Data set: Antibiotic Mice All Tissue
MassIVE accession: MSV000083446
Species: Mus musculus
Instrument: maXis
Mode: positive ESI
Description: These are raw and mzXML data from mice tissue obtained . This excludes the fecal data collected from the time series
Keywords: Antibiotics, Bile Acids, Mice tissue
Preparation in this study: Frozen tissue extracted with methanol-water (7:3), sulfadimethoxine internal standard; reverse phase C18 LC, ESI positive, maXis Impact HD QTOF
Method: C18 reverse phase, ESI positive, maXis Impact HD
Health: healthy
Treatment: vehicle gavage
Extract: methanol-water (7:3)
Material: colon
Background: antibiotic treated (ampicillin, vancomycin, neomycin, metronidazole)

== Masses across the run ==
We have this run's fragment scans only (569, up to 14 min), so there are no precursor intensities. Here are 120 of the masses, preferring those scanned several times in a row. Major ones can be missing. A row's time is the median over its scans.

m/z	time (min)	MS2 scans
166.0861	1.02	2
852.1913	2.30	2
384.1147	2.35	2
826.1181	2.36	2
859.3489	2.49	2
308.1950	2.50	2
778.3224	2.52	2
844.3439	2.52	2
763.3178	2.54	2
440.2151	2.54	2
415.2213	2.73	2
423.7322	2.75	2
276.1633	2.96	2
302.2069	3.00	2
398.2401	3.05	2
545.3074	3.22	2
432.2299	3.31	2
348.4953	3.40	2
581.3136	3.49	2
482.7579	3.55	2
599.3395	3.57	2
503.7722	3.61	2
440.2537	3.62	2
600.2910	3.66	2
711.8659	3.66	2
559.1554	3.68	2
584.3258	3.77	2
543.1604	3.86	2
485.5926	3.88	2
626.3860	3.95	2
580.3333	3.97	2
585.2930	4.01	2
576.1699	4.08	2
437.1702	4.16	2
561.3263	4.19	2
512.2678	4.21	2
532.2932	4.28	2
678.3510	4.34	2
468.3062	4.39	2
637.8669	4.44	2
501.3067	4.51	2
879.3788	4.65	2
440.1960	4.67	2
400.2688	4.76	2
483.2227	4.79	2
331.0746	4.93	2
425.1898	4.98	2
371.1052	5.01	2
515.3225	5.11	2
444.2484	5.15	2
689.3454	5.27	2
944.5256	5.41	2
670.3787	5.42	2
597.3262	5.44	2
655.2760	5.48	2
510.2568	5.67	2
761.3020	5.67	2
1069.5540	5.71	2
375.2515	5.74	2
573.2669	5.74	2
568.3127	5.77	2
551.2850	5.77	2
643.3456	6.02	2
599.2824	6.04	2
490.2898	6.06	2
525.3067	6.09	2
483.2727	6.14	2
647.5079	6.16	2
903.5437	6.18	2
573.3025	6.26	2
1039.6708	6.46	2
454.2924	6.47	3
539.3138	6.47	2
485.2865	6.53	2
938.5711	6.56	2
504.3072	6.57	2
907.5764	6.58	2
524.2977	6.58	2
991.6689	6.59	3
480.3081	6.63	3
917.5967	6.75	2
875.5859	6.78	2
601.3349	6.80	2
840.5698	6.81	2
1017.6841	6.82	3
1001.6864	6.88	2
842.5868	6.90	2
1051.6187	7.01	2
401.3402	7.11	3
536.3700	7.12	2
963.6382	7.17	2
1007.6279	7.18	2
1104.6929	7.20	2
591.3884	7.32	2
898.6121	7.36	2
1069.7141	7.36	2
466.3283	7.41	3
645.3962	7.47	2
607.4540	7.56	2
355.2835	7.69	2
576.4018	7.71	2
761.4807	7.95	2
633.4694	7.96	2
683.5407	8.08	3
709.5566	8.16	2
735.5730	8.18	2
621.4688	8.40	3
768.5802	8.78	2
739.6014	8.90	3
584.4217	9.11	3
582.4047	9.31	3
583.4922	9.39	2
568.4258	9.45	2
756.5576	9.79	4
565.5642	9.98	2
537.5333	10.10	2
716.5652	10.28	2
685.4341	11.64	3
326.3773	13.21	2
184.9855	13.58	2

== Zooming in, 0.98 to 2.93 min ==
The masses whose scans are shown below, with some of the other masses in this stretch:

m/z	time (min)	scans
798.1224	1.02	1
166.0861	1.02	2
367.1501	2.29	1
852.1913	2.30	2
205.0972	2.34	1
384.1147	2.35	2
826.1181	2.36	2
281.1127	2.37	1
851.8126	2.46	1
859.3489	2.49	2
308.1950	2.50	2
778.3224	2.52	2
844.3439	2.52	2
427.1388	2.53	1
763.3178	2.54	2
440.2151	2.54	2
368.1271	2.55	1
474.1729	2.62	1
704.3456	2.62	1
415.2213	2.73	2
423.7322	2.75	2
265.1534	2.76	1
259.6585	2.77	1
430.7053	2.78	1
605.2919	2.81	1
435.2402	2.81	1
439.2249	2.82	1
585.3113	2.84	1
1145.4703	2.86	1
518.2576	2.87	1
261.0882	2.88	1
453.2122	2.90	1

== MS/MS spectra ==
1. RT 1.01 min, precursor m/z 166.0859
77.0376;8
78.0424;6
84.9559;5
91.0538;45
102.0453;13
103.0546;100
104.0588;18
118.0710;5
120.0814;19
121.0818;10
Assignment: [M+H]+ of C9H11NO2; a weak lead is Phenylalanine, NC(Cc1ccccc1)C(=O)O or something close to it. This scan alone may not settle the call. Confidence 0.50.
Chance of each structure for C9H11NO2 [M+H]+: Phenylalanine, NC(Cc1ccccc1)C(=O)O 29%; none of these 71%
Peak formulas, by exact mass: 120.0814: C8H10N+ (CH2O2 lost); 103.0546: C8H7+ (CH5NO2 lost); 102.0453: C8H6+•; 91.0538: C7H7+ (C2H5NO2 lost); 77.0376: C6H5+ (C3H7NO2 lost)

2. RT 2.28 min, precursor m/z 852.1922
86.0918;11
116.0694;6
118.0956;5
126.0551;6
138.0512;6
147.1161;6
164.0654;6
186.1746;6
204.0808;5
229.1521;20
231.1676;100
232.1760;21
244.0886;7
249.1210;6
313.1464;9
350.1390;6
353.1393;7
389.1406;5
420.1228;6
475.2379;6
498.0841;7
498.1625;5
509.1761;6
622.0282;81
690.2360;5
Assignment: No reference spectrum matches. Formula: undetermined. By mass alone: 147.1161 C11H15+, 126.0551 C6H8NO2+.

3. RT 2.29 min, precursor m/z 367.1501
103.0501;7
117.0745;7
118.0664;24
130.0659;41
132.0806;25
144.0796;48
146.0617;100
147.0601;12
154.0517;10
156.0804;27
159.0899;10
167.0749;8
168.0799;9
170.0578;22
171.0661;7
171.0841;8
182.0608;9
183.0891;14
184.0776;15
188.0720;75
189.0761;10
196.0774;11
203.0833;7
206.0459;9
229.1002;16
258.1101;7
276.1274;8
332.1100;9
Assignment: Composition C17H23N2O7+; not identified further. This scan alone may not settle the call.

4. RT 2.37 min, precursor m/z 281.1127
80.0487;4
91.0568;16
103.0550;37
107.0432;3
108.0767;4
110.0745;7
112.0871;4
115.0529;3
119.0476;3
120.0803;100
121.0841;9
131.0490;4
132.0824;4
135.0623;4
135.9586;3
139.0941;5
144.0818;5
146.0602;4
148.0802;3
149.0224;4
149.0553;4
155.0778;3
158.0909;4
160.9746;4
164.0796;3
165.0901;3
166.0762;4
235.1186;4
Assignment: Likely formula C13H16N2O5 ([M+H]+, ion C13H17N2O5+). This scan alone may not settle the call. Confidence 0.92.
Chance of each structure for C13H16N2O5 [M+H]+: H-phe-asp-oh, NC(Cc1ccccc1)C(=O)NC(CC(=O)O)C(=O)O 15%; beta-aspartyl-phenylalanine, NC(CC(=O)NC(Cc1ccccc1)C(=O)O)C(=O)O 8%; Asp-Phe, NC(CC(=O)O)C(=O)NC(Cc1ccccc1)C(=O)O 5%; none of these 72%
Peak formulas, by exact mass: 149.0553: C4H9N2O4+; 146.0602: C9H8NO+; 131.0490: C9H7O+; 120.0803: C8H10N+; 103.0550: C8H7+

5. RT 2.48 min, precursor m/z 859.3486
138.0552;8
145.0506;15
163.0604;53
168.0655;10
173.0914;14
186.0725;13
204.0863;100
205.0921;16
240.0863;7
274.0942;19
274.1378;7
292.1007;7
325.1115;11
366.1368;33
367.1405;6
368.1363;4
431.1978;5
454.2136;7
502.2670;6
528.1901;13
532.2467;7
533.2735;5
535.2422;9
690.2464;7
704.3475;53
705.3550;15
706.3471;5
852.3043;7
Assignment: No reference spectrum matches. Formula: undetermined. By mass alone: 173.0914 C7H13N2O3+, 168.0655 C8H10NO3+, 145.0506 C7H5N4+, 138.0552 C7H8NO2+.

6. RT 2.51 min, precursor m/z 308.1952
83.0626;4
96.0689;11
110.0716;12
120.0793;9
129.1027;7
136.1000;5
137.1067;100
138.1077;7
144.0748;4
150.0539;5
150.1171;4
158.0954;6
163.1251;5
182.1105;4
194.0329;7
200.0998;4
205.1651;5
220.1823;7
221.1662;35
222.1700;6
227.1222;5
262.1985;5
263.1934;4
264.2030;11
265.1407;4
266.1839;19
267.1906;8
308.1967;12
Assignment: Likely formula C16H25N3O3 ([M+H]+, ion C16H26N3O3+). This scan alone may not settle the call. Confidence 0.74.
Peak formulas, by exact mass: 308.1967: C16H26N3O3+ precursor; 158.0954: C11H12N+; 150.0539: C8H8NO2+; 137.1067: C8H13N2+; 129.1027: C6H13N2O+; 110.0716: C5H8N3+

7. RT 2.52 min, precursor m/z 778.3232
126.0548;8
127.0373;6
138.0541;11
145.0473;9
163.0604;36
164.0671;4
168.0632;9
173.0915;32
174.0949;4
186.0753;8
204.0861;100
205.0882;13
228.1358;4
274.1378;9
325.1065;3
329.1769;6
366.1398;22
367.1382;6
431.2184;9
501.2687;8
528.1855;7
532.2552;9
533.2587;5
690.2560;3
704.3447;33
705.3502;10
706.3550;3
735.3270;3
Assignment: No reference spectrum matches. Formula: undetermined. By mass alone: 173.0915 C7H13N2O3+, 126.0548 C6H8NO2+.

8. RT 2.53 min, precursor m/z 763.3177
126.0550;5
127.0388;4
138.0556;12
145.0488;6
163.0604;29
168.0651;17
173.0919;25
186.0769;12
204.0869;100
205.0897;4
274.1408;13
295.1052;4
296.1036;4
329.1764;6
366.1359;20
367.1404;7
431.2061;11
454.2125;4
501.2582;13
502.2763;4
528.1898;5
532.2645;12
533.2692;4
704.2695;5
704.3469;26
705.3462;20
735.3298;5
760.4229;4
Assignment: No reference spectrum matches. Formula: undetermined. By mass alone: 173.0919 C7H13N2O3+, 168.0651 C8H10NO3+, 126.0550 C6H8NO2+.

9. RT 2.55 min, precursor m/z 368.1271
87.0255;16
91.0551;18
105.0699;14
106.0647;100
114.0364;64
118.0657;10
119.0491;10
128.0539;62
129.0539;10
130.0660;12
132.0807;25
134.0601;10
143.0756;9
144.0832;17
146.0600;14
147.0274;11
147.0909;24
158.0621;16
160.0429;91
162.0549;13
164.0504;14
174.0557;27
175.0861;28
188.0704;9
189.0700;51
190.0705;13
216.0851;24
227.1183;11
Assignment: Likely formula C16H21N3O5S ([M+H]+, ion C16H22N3O5S+). Confidence 0.83.
Chance of each structure for C16H21N3O5S [M+H]+: CC1(C)SC(C(NC(=O)C(N)c2ccccc2)C(=O)O)NC1C(=O)O 47%; none of these 53%
Peak formulas, by exact mass: 227.1183: C14H15N2O+; 189.0700: C15H9+; 188.0704: C11H10NO2+; 175.0861: C10H11N2O+; 162.0549: C9H8NO2+; 160.0429: C6H10NO2S+; 147.0909: C9H11N2+; 146.0600: C9H8NO+; 144.0832: C7H14NS+; 134.0601: C8H8NO+; 132.0807: C9H10N+; 129.0539: C6H9O3+; 119.0491: C8H7O+; 118.0657: C8H8N+; 114.0364: C5H8NS+; 106.0647: C7H8N+; 105.0699: C8H9+; 87.0255: C4H7S+

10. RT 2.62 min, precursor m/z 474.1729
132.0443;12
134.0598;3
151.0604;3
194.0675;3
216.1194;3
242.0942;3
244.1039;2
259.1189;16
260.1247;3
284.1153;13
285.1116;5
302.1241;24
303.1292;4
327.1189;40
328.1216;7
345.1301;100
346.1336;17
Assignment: Likely Folinic acid, Nc1nc(=O)c2c([nH]1)NCC(CNc1ccc(C(=O)NC(CCC(=O)O)C(=O)O)cc1)N2C=O (C20H23N7O7, [M+H]+). Confidence 0.75.
Chance of each structure for C20H23N7O7 [M+H]+: Folinic acid, Nc1nc(=O)c2c([nH]1)NCC(CNc1ccc(C(=O)NC(CCC(=O)O)C(=O)O)cc1)N2C=O 75%; CN1C(=O)c2nc(N)nc(=O)n2CC1CNc1ccc(C(=O)NC(CCC(=O)O)C(=O)O)cc1 5%; 10-Formyltetrahydrofolate, Nc1nc2c(c(=O)[nH]1)NC(CN(C=O)c1ccc(C(=O)NC(CCC(=O)O)C(=O)O)cc1)CN2 3%; none of these 17%
Peak formulas, by exact mass: 345.1301: C15H17N6O4+; 284.1153: C16H16N2O3+•; 259.1189: C13H15N4O2+; 132.0443: C8H6NO+

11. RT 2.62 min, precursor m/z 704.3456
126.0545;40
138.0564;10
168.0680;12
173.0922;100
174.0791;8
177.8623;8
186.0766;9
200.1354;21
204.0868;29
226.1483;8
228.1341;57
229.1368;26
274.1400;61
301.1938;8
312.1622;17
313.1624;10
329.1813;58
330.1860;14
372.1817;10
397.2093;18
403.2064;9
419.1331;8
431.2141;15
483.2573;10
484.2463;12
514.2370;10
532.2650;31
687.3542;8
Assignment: Likely formula C29H49N7O13 ([M+H]+, ion C29H50N7O13+). Confidence 0.89.
Peak formulas, by exact mass: 532.2650: C27H38N3O8+; 313.1624: C12H21N6O4+; 312.1622: C8H22N7O6+; 301.1938: C23H25+; 228.1341: C10H18N3O3+; 173.0922: C7H13N2O3+; 168.0680: C11H8N2+•; 126.0545: C6H8NO2+

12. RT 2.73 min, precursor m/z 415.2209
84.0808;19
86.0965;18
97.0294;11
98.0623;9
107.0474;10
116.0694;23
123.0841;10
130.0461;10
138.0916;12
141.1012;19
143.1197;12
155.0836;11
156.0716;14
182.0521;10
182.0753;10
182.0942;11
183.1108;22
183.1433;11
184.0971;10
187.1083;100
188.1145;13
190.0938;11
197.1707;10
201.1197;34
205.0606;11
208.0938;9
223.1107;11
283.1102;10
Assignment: Likely formula C23H30N2O5 ([M+H]+, ion C23H31N2O5+). This scan alone may not settle the call. Confidence 0.70.
Peak formulas, by exact mass: 283.1102: C21H15O+; 223.1107: C16H15O+; 205.0606: C10H9N2O3+; 187.1083: C8H15N2O3+; 184.0971: C9H14NO3+; 182.0942: C10H14O3+•; 141.1012: C7H13N2O+; 138.0916: C8H12NO+; 86.0965: C5H12N+; 84.0808: C5H10N+

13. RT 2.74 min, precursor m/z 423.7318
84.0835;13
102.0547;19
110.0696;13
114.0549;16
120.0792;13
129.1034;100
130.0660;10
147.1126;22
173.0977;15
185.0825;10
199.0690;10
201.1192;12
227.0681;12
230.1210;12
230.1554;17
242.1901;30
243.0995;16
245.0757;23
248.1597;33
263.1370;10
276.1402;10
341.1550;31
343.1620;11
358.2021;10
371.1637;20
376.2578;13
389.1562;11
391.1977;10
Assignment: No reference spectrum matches. Formula: undetermined. By mass alone: 147.1126 C6H15N2O2+, 114.0549 C5H8NO2+, 102.0547 C4H8NO2+.

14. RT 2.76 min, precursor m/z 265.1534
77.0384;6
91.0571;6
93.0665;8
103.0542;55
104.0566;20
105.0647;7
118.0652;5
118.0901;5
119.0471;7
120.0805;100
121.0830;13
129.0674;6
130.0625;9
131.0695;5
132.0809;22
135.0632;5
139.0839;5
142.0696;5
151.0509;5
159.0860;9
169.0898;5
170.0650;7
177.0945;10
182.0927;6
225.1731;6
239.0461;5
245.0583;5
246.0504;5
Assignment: Likely formula C14H20N2O3 ([M+H]+, ion C14H21N2O3+). This scan alone may not settle the call. Confidence 0.81.
Peak formulas, by exact mass: 151.0509: C7H7N2O2+; 132.0809: C9H10N+; 131.0695: C6H11O3+; 120.0805: C8H10N+; 118.0652: C8H8N+; 103.0542: C8H7+; 93.0665: C2H9N2O2+; 77.0384: C6H5+

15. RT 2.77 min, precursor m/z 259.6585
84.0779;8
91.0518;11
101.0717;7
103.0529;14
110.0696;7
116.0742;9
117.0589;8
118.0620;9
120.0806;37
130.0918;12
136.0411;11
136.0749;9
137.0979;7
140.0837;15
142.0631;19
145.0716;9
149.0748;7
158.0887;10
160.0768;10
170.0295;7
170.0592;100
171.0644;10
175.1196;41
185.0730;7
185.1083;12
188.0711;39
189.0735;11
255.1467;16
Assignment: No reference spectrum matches. Formula: undetermined.

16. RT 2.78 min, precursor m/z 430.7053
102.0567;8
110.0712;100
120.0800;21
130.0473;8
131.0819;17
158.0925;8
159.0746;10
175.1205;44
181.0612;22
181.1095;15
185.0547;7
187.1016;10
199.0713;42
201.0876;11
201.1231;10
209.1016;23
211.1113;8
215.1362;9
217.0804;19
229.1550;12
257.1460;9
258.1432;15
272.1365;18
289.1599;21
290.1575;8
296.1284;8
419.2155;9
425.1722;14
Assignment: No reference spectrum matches. Formula: undetermined. By mass alone: 120.0800 C8H10N+, 110.0712 C5H8N3+. Often a marker: 120.0800 (phenylalanine immonium), 110.0712 (histidine immonium); isomers are possible.

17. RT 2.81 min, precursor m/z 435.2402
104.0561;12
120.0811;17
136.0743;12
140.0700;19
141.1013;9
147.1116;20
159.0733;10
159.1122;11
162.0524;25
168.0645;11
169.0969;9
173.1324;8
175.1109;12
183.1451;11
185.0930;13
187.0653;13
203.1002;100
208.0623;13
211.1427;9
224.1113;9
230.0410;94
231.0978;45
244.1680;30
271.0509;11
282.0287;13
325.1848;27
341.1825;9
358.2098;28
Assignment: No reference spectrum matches. Formula: undetermined. By mass alone: 173.1324 C13H17+, 169.0969 C8H13N2O2+, 120.0811 C8H10N+. Often a marker: 120.0811 (phenylalanine immonium); isomers are possible.

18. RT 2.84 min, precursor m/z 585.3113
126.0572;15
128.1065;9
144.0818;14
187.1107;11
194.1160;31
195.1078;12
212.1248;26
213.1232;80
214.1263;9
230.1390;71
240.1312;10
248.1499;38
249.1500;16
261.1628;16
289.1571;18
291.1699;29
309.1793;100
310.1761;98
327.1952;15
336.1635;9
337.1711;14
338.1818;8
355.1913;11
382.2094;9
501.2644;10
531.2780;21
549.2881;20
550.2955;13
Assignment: Likely formula C27H44N4O10 ([M+H]+, ion C27H45N4O10+). Confidence 0.83.
Chance of each structure for C27H44N4O10 [M+H]+: CC(C)CC(NCC(=O)C(O)C(O)C(O)CO)C(=O)N1CCCC1C(=O)N1CCCC1C(=O)N1CCCC1C(=O)O (in silico) 11%; CCC(C)C(NCC(=O)C(O)C(O)C(O)CO)C(=O)N1CCCC1C(=O)N1CCCC1C(=O)N1CCCC1C(=O)O (in silico) 3%; none of these 86%
Peak formulas, by exact mass: 338.1818: C14H28NO8+; 337.1711: C12H25N4O7+; 327.1952: C21H27O3+; 310.1761: C15H24N3O4+; 309.1793: C16H25N2O4+; 291.1699: C16H23N2O3+; 261.1628: C20H21+; 249.1500: C18H19N+•; 248.1499: C11H22NO5+; 230.1390: C11H20NO4+; 213.1232: C10H17N2O3+; 195.1078: C5H15N4O4+; 194.1160: C9H14N4O+•; 187.1107: C13H15O+; 128.1065: C7H14NO+

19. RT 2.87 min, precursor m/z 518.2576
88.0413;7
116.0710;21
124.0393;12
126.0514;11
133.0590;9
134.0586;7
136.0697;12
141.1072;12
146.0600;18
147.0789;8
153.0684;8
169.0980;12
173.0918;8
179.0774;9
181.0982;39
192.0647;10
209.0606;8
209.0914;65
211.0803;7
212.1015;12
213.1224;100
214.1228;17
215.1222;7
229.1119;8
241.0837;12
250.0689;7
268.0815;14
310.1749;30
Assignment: Ion formula probably C23H37N5NaO7+. The call may need more than this one scan. Confidence 0.70.
Peak formulas, by exact mass: 310.1749: C15H24N3O4+; 241.0837: C13H14NaO3+; 213.1224: C10H17N2O3+; 209.0914: C10H13N2O3+; 192.0647: C10H10NO3+; 179.0774: C4H11N4O4+; 173.0918: C7H13N2O3+; 146.0600: C9H8NO+; 124.0393: C6H6NO2+; 116.0710: C5H10NO2+

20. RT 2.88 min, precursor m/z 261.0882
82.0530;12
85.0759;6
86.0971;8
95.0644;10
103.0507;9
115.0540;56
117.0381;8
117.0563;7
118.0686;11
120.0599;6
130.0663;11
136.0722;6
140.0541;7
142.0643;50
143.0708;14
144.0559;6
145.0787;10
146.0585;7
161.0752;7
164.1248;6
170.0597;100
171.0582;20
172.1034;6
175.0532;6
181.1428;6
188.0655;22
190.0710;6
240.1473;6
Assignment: Tentatively O=C(O)C1Cc2c([nH]c3ccccc23)C(C(=O)O)N1 (C13H12N2O4, [M+H]+). Confidence 0.53.
Chance of each structure for C13H12N2O4 [M+H]+: O=C(O)C1Cc2c([nH]c3ccccc23)C(C(=O)O)N1 53%; none of these 47%
Peak formulas, by exact mass: 170.0597: C11H8NO+ (C2H5NO3 lost); 142.0643: C10H8N+; 115.0540: C9H7+; 103.0507: C3H7N2O2+

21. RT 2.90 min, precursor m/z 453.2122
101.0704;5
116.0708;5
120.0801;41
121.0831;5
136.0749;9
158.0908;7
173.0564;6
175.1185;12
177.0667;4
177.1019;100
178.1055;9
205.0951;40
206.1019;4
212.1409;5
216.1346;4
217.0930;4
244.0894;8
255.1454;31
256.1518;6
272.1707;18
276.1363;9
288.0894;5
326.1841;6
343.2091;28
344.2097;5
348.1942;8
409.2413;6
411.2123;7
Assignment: Ion formula probably C24H29N4O5+. This scan alone may not settle the call. Confidence 0.85.
Peak formulas, by exact mass: 348.1942: C23H26NO2+; 255.1454: C11H19N4O3+; 217.0930: C7H13N4O4+; 206.1019: C8H16NO5+; 177.1019: C10H13N2O+; 175.1185: C6H15N4O2+; 136.0749: C8H10NO+; 120.0801: C8H10N+; 116.0708: C5H10NO2+; 101.0704: C4H9N2O+

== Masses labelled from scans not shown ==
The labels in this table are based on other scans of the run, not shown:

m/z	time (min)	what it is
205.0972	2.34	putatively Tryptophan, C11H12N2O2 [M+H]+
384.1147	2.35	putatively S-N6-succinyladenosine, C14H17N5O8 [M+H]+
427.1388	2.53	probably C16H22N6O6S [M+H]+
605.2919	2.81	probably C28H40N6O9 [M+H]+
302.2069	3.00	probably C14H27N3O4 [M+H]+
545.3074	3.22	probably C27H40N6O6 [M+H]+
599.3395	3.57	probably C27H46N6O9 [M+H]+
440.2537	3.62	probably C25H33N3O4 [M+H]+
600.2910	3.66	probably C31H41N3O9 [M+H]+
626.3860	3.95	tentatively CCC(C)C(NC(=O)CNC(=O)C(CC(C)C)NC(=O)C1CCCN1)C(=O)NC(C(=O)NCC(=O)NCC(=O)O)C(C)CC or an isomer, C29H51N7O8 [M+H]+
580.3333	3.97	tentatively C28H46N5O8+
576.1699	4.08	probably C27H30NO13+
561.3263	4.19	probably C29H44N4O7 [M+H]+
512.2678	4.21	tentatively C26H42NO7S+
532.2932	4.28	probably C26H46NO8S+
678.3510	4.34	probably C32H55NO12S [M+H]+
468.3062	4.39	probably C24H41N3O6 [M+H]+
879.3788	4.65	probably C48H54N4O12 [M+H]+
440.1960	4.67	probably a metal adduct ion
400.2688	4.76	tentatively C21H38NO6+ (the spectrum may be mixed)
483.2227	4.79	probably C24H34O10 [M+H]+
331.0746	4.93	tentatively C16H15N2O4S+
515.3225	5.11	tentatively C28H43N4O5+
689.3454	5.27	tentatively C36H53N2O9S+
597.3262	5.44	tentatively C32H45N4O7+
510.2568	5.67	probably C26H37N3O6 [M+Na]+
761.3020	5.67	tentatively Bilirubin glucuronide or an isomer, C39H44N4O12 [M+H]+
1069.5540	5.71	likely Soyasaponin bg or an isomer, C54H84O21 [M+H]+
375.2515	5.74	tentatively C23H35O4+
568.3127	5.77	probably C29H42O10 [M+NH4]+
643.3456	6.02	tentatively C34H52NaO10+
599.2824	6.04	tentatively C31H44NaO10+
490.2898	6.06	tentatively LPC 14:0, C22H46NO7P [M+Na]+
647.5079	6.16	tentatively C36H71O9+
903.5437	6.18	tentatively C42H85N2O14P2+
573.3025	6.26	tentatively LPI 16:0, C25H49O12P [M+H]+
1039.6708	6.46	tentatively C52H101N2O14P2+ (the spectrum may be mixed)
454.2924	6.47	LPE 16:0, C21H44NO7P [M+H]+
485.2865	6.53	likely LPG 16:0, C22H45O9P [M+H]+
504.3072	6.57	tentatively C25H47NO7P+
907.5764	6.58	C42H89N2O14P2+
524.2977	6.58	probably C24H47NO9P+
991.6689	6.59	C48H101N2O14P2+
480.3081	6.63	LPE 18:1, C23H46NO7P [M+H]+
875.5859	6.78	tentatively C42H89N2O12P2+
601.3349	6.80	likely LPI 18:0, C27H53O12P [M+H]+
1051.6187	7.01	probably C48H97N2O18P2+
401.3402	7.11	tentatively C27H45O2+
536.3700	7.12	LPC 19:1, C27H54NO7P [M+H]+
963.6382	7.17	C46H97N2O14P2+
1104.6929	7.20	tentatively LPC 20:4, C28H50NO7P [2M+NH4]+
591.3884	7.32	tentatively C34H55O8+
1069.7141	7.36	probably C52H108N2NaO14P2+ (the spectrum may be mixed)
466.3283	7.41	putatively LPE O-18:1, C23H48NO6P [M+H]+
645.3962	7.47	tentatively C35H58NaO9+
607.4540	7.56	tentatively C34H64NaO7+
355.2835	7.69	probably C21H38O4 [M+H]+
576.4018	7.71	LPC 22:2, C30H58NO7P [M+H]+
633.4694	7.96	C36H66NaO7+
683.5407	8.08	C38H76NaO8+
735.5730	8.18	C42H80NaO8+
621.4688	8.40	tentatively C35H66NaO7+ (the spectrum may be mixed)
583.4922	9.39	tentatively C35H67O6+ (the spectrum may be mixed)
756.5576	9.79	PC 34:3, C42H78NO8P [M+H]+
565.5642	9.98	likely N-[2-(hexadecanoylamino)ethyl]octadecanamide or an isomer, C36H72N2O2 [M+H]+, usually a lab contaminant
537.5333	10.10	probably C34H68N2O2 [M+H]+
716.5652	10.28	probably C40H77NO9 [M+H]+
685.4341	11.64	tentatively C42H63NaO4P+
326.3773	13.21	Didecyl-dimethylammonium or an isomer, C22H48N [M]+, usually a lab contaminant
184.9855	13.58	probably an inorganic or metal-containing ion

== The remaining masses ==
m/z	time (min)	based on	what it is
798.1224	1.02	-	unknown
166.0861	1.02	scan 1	tentatively Phenylalanine or an isomer, C9H11NO2 [M+H]+
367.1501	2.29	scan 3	probably C17H23N2O7+
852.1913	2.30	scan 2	unknown
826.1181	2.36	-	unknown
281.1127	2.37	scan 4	probably C13H16N2O5 [M+H]+
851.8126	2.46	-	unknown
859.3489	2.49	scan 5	unknown
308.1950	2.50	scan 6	probably C16H25N3O3 [M+H]+
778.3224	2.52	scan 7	unknown
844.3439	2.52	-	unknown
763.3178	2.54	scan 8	unknown
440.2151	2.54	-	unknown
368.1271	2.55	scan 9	probably C16H21N3O5S [M+H]+
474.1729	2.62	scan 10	likely Folinic acid, C20H23N7O7 [M+H]+
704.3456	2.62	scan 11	probably C29H49N7O13 [M+H]+
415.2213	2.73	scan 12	probably C23H30N2O5 [M+H]+
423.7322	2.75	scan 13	unknown
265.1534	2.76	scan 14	probably C14H20N2O3 [M+H]+
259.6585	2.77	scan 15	unknown
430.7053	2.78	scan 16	unknown
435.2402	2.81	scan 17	unknown
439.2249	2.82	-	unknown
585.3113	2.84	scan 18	probably C27H44N4O10 [M+H]+
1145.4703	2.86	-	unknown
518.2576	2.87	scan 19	tentatively C23H37N5NaO7+
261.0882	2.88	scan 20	tentatively O=C(O)C1Cc2c([nH]c3ccccc23)C(C(=O)O)N1, C13H12N2O4 [M+H]+
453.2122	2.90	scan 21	tentatively C24H29N4O5+
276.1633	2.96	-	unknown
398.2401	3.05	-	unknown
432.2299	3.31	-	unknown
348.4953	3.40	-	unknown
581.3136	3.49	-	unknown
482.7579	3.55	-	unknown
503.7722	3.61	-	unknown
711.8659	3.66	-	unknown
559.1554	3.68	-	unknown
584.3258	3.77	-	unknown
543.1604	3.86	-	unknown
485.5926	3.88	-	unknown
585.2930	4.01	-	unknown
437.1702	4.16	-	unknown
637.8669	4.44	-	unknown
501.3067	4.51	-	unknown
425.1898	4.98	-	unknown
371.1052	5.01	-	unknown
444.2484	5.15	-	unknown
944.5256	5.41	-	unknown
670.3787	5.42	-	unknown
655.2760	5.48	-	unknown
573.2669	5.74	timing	probably [M+Na]+ of the molecule that gives 568.3127 (C29H42O10)
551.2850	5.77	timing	probably [M+H]+ of the molecule that gives 568.3127 (C29H42O10)
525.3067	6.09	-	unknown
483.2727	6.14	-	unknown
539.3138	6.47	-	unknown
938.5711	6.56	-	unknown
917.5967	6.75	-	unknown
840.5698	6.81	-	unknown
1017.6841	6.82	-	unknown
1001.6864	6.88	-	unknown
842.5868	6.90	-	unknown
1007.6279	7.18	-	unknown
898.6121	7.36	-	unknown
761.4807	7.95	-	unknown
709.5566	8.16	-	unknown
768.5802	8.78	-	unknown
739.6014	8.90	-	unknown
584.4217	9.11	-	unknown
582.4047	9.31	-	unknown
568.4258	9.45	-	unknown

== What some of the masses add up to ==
- At 5.77 min, 3 masses probably come from one molecule, C29H42O10: 568.3127 [M+NH4]+, 551.2850 [M+H]+ and 573.2669 [M+Na]+.